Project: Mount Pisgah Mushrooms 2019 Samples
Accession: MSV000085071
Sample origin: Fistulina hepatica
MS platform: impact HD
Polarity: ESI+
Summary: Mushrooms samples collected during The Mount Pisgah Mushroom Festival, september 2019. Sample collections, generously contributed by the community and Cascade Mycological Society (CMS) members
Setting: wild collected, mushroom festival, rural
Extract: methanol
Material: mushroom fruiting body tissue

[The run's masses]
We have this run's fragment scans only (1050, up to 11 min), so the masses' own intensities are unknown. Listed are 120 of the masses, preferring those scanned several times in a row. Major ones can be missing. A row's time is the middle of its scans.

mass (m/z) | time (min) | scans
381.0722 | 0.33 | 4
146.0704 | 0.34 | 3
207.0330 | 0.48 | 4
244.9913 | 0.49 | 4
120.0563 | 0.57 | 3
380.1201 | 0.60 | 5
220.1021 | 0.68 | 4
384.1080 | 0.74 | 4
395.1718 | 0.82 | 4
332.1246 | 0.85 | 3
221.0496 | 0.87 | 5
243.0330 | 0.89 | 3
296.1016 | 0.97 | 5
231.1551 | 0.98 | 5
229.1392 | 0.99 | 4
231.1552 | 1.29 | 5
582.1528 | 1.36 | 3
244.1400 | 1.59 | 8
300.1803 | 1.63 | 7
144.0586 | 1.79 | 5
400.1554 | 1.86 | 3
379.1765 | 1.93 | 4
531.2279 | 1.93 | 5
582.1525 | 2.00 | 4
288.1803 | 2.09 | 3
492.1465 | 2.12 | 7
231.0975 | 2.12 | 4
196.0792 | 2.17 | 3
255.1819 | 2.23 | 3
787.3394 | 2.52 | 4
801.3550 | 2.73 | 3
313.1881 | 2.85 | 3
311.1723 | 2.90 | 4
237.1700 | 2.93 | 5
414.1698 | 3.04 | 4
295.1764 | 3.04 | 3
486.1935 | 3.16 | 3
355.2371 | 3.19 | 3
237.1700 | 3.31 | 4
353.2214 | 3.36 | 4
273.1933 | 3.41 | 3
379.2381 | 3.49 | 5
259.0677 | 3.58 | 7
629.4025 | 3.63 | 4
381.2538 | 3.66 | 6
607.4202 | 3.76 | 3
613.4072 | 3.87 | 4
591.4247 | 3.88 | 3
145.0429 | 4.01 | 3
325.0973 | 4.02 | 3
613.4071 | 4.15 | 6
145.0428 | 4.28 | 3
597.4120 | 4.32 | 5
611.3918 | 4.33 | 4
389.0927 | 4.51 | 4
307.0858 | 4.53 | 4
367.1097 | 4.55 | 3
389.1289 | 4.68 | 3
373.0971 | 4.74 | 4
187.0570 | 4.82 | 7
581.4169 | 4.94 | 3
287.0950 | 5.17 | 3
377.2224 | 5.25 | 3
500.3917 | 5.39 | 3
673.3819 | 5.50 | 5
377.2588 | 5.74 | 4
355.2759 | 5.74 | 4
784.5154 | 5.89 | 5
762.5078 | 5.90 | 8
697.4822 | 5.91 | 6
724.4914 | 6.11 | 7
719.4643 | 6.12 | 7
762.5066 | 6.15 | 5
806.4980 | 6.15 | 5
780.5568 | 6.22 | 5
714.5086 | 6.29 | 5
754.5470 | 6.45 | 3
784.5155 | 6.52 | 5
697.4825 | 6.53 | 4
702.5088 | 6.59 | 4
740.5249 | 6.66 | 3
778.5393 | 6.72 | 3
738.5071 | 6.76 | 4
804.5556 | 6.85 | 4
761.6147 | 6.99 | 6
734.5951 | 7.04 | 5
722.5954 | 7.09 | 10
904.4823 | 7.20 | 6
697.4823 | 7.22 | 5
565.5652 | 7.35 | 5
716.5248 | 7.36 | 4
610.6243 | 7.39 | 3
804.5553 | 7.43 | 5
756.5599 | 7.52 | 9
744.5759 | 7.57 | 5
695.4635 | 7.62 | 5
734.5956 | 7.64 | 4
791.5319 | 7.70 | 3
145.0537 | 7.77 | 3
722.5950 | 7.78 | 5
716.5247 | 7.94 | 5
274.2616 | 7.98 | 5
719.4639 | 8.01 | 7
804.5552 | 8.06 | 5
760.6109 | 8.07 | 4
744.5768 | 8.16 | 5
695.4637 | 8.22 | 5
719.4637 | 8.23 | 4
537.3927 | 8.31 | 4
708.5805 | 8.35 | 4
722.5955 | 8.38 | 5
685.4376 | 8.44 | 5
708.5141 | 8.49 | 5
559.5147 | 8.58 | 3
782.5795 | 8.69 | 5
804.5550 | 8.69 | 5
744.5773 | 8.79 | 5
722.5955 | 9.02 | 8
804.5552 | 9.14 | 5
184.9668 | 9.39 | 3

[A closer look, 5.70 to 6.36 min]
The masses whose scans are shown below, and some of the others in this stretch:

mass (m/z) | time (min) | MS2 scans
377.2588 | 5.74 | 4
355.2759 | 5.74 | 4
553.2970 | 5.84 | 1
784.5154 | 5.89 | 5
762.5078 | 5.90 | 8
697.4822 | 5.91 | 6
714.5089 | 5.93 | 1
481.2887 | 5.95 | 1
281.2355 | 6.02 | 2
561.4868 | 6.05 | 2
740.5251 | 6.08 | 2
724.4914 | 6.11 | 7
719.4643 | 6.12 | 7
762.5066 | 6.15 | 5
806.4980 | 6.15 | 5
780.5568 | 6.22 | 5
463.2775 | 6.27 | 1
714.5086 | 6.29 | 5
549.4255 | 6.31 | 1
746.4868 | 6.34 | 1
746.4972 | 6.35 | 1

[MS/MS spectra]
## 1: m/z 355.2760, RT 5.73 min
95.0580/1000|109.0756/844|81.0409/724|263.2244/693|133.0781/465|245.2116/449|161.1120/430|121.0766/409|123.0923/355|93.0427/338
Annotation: Low-mass fragments fit 123.0923 C7H11N2+, 109.0756 C6H9N2+.

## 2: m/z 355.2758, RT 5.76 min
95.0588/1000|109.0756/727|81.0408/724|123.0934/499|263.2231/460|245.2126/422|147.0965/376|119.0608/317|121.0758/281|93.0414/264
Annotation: Low-mass fragments fit 121.0758 C7H9N2+, 119.0608 C7H7N2+, 109.0756 C6H9N2+.

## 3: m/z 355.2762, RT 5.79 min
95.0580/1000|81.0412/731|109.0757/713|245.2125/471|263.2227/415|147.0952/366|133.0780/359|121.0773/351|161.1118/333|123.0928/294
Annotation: Low-mass fragments fit 109.0757 C6H9N2+.

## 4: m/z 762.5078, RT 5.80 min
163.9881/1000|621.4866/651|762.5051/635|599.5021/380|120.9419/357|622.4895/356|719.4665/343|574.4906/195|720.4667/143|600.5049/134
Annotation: Ion formula probably C43H73NO8P+. Confidence 0.64.
Peak assignments:
  m/z 599.5021 C39H67O4+
  m/z 621.4866 C41H65O4+
  m/z 719.4665 C41H68O8P+ loss of C2H5N
  m/z 762.5051 precursor

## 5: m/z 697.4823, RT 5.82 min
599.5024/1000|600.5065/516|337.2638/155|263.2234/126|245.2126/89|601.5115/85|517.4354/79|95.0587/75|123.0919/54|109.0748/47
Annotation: Ion C39H70O8P+, likely [M+H]+ of C39H69O8P; structure open. Confidence 0.92. Likely class: Glycerophospholipids.
Peak assignments:
  m/z 517.4354 C30H62O4P+
  m/z 599.5024 C39H67O4+ loss of H3PO4

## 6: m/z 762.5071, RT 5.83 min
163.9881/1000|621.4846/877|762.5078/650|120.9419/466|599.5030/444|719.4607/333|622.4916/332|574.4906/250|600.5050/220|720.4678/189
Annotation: Ion formula probably C43H73NO8P+.

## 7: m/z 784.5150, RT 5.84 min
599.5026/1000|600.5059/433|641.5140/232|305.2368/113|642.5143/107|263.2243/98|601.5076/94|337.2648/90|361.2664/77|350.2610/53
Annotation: Fragments are those of a phosphatidylserine. Mass fits PS 36:4, C42H74NO10P, as [M+H]+.
Peak assignments:
  m/z 599.5026 C39H67O4+
  m/z 641.5140 C41H69O5+

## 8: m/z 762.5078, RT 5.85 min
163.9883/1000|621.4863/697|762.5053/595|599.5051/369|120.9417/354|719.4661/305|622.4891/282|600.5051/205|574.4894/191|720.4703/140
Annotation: Ion formula probably C43H73NO8P+.

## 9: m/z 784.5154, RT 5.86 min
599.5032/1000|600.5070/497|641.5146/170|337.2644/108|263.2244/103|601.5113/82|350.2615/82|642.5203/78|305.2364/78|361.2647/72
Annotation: PS 36:4, C42H74NO10P, [M+H]+; phosphatidylserine by its class-specific fragments.
Peak assignments:
  m/z 263.2244 C17H29NO+•
  m/z 599.5032 C39H67O4+
  m/z 641.5146 C41H69O5+

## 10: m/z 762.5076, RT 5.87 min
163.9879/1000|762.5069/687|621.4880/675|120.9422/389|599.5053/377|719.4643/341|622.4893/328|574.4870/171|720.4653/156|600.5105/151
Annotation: Ion formula probably C43H73NO8P+. Confidence 0.64.
Peak assignments:
  m/z 599.5053 C39H67O4+
  m/z 621.4880 C41H65O4+
  m/z 719.4643 C41H68O8P+ loss of C2H5N
  m/z 762.5069 precursor

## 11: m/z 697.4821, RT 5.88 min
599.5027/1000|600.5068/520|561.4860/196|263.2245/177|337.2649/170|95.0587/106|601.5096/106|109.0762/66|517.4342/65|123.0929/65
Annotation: Ion C39H70O8P+, likely [M+H]+ of C39H69O8P; structure open. Confidence 0.91. Likely class: Glycerophospholipids.
Peak assignments:
  m/z 561.4860 C36H65O4+
  m/z 599.5027 C39H67O4+ loss of H3PO4

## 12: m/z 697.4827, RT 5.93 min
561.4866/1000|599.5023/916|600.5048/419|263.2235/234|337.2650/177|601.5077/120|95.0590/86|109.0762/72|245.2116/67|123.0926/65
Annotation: Ion C39H70O8P+, likely [M+H]+ of C39H69O8P; structure open. Confidence 0.89. Likely class: Glycerophospholipids.
Peak assignments:
  m/z 245.2116 C14H29O3+
  m/z 561.4866 C36H65O4+
  m/z 599.5023 C39H67O4+ loss of H3PO4

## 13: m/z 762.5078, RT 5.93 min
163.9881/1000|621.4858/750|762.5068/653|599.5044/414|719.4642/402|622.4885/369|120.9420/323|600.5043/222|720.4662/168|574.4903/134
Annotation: Ion formula probably C43H73NO8P+.

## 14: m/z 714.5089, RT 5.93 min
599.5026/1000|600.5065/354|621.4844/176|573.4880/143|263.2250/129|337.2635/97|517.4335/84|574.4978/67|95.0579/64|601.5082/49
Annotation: Comes out with scan 5, and together they fit one molecule, C39H69O8P, as [M+H]+ there and [M+NH4]+ here. The ion is then C39H73NO8P+.
Peak assignments:
  m/z 263.2250 C17H29NO+•
  m/z 573.4880 C37H65O4+
  m/z 574.4978 C33H69NO4P+
  m/z 621.4844 C34H70O7P+ loss of C5H3NO

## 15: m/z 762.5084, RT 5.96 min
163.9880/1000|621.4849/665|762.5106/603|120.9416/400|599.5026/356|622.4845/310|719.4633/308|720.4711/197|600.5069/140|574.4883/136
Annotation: Ion formula probably C43H73NO8P+.

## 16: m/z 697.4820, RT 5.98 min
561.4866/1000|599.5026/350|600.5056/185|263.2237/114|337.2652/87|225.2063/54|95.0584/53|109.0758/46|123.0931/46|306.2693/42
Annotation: Probably PA 36:4, C39H69O8P, as [M+H]+. Confidence 0.74.
Peak assignments:
  m/z 561.4866 C36H65O4+
  m/z 599.5026 C39H67O4+ loss of H3PO4

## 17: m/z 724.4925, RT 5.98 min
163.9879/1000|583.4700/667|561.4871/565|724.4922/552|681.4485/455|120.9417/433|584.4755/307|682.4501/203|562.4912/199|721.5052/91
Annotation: Ion formula probably C38H72NNaO8P+.
Peak assignments:
  m/z 681.4485 C36H67NaO8P+ loss of C2H5N
  m/z 724.4922 precursor

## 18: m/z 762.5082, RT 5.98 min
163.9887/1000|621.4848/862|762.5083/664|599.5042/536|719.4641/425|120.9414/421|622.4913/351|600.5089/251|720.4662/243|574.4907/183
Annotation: Probably PE 36:4, C41H74NO8P, as [M+Na]+. Another ion of the same compound would help confirm this. Confidence 0.80.
Peak assignments:
  m/z 621.4848 C39H66NaO4+
  m/z 622.4913 C35H70NNaO4P+
  m/z 719.4641 C39H69NaO8P+ loss of C2H5N
  m/z 720.4662 C39H70NaO8P+•
  m/z 762.5083 precursor

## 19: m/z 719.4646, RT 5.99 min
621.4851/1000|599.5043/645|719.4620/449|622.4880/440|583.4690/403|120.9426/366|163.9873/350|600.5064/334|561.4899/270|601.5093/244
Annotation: Ion formula probably C39H69NaO8P+. Confidence 0.51.
Peak assignments:
  m/z 561.4899 C36H65O4+
  m/z 599.5043 C37H68NaO4+
  m/z 621.4851 C39H66NaO4+ loss of H3PO4

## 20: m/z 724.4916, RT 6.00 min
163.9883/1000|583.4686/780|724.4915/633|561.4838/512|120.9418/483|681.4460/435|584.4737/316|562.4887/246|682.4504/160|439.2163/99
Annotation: Ion formula probably C38H72NNaO8P+. Confidence 0.81. Likely class: Glycerophospholipids.
Peak assignments:
  m/z 561.4838 C34H66NaO4+
  m/z 583.4686 C36H64NaO4+
  m/z 681.4460 C36H67NaO8P+ loss of C2H5N
  m/z 724.4915 precursor

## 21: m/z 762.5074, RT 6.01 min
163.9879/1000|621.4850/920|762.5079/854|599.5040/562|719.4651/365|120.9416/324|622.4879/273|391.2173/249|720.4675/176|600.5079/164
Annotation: Probably PE 36:4, C41H74NO8P, as [M+Na]+. Another ion of the same compound would help confirm this. Confidence 0.84.
Peak assignments:
  m/z 621.4850 C39H66NaO4+
  m/z 719.4651 C39H69NaO8P+ loss of C2H5N
  m/z 762.5079 precursor

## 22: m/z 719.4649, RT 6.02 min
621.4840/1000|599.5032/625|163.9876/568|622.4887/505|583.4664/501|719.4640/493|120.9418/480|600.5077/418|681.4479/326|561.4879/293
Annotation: Probably PA 36:4, C39H69O8P, as [M+Na]+. Confidence 0.86.
Peak assignments:
  m/z 599.5032 C37H68NaO4+
  m/z 621.4840 C39H66NaO4+ loss of H3PO4
  m/z 719.4640 precursor

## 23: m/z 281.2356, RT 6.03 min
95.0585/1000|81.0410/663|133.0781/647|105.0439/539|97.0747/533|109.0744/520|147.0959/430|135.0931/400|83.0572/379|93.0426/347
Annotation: Unassigned.

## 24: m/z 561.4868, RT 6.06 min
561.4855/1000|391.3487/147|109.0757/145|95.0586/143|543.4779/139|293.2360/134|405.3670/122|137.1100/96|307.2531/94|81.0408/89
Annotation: Low-mass fragments fit 109.0757 C6H9N2+.

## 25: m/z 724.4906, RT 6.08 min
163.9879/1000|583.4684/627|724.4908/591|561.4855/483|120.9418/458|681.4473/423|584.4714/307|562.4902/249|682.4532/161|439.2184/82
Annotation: Ion formula probably C38H72NNaO8P+.
Peak assignments:
  m/z 583.4684 C36H64NaO4+
  m/z 681.4473 C36H67NaO8P+ loss of C2H5N
  m/z 724.4908 precursor

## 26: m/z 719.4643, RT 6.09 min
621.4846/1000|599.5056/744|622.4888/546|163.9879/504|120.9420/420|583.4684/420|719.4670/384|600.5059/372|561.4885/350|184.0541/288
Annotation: Probably PA 36:4, C39H69O8P, as [M+Na]+. Confidence 0.87.
Peak assignments:
  m/z 561.4885 C36H65O4+
  m/z 583.4684 C36H64NaO4+
  m/z 621.4846 C39H66NaO4+ loss of H3PO4
  m/z 719.4670 precursor

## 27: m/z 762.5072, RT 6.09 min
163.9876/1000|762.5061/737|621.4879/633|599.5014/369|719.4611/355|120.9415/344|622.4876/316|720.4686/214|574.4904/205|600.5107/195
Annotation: Probably PE 36:4, C41H74NO8P, as [M+Na]+. Another ion of the same compound would help confirm this. Confidence 0.85.
Peak assignments:
  m/z 719.4611 C39H69NaO8P+ loss of C2H5N
  m/z 720.4686 C39H70NaO8P+•
  m/z 762.5061 precursor

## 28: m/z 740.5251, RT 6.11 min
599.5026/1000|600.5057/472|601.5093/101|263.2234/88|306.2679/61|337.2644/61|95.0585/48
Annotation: Appears at about the same time as scan 27, and the two masses fit one molecule, C41H74NO8P, as [M+Na]+ there and [M+H]+ here. phosphatidylethanolamine; PE 36:4; C41H74NO8P; [M+H]+.
Peak assignments:
  m/z 599.5026 C39H67O4+

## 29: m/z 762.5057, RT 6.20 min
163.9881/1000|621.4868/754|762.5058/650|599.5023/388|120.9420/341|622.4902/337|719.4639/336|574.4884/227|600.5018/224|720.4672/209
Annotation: Ion formula probably C43H73NO8P+. Confidence 0.64.
Peak assignments:
  m/z 599.5023 C39H67O4+
  m/z 621.4868 C41H65O4+
  m/z 719.4639 C41H68O8P+ loss of C2H5N
  m/z 762.5058 precursor

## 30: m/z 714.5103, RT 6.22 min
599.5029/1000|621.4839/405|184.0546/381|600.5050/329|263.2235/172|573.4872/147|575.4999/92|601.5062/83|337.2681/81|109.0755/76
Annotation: Ion C39H73NO8P+, likely [M+H]+ of C39H72NO8P; structure open. Confidence 0.76.
Peak assignments:
  m/z 263.2235 C17H29NO+•
  m/z 573.4872 C37H65O4+
  m/z 621.4839 C34H70O7P+ loss of C5H3NO

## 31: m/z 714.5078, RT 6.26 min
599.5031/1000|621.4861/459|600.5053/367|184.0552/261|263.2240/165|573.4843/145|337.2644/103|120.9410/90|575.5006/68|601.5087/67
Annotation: Ion C39H73NO8P+, likely [M+H]+ of C39H72NO8P; structure open. Confidence 0.76.
Peak assignments:
  m/z 263.2240 C17H29NO+•
  m/z 575.5006 C37H67O4+
  m/z 621.4861 C34H70O7P+ loss of C5H3NO

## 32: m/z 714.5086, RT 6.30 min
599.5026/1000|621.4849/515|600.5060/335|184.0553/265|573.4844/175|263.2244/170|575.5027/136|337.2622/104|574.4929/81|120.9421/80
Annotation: Ion formula probably C39H73NO8P+. A better scan would help confirm this. Confidence 0.80.
Peak assignments:
  m/z 263.2244 C17H29NO+•
  m/z 337.2622 C20H35NO3+•
  m/z 574.4929 C33H69NO4P+
  m/z 575.5027 C37H67O4+
  m/z 621.4849 C34H70O7P+ loss of C5H3NO

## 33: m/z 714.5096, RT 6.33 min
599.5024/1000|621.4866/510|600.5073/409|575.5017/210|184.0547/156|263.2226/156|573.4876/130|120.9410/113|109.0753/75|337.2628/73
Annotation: Ion formula probably C39H73NO8P+. A better scan would help confirm this. Confidence 0.80.
Peak assignments:
  m/z 263.2226 C14H31O4+
  m/z 573.4876 C37H65O4+
  m/z 575.5017 C37H67O4+
  m/z 621.4866 C34H70O7P+ loss of C5H3NO

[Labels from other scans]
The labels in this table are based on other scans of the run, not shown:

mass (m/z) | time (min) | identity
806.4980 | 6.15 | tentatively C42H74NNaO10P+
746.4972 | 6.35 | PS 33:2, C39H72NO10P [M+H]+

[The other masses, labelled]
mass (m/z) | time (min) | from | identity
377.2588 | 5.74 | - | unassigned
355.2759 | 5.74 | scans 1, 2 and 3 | unassigned
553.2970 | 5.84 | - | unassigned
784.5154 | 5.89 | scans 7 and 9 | PS 36:4, C42H74NO10P [M+H]+
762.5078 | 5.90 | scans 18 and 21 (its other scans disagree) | likely PE 36:4, C41H74NO8P [M+Na]+
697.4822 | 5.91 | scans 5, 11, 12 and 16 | likely PA 36:4, C39H69O8P [M+H]+
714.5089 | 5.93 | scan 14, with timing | probably [M+NH4]+ of the molecule that gives 697.4822 (likely PA 36:4)
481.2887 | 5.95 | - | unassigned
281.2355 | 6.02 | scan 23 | unassigned
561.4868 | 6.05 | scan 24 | unassigned
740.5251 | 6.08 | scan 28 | PE 36:4, C41H74NO8P [M+H]+
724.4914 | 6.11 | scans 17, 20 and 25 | tentatively C38H72NNaO8P+
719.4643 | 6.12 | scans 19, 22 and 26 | likely PA 36:4, C39H69O8P [M+Na]+
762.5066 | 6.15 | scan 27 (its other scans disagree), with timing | probably [M+Na]+ of the molecule that gives 740.5251 (PE 36:4)
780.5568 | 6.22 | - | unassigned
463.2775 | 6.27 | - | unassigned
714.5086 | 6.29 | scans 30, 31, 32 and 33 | probably C39H72NO8P [M+H]+
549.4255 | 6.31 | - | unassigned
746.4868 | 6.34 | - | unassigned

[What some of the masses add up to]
- At 5.91 min, 2 masses probably come from one molecule, likely PA 36:4 (C39H69O8P): 697.4822 [M+H]+ and 714.5089 [M+NH4]+.
- At 6.08 min, 2 masses probably come from one molecule, PE 36:4 (C41H74NO8P): 740.5251 [M+H]+ and 762.5066 [M+Na]+.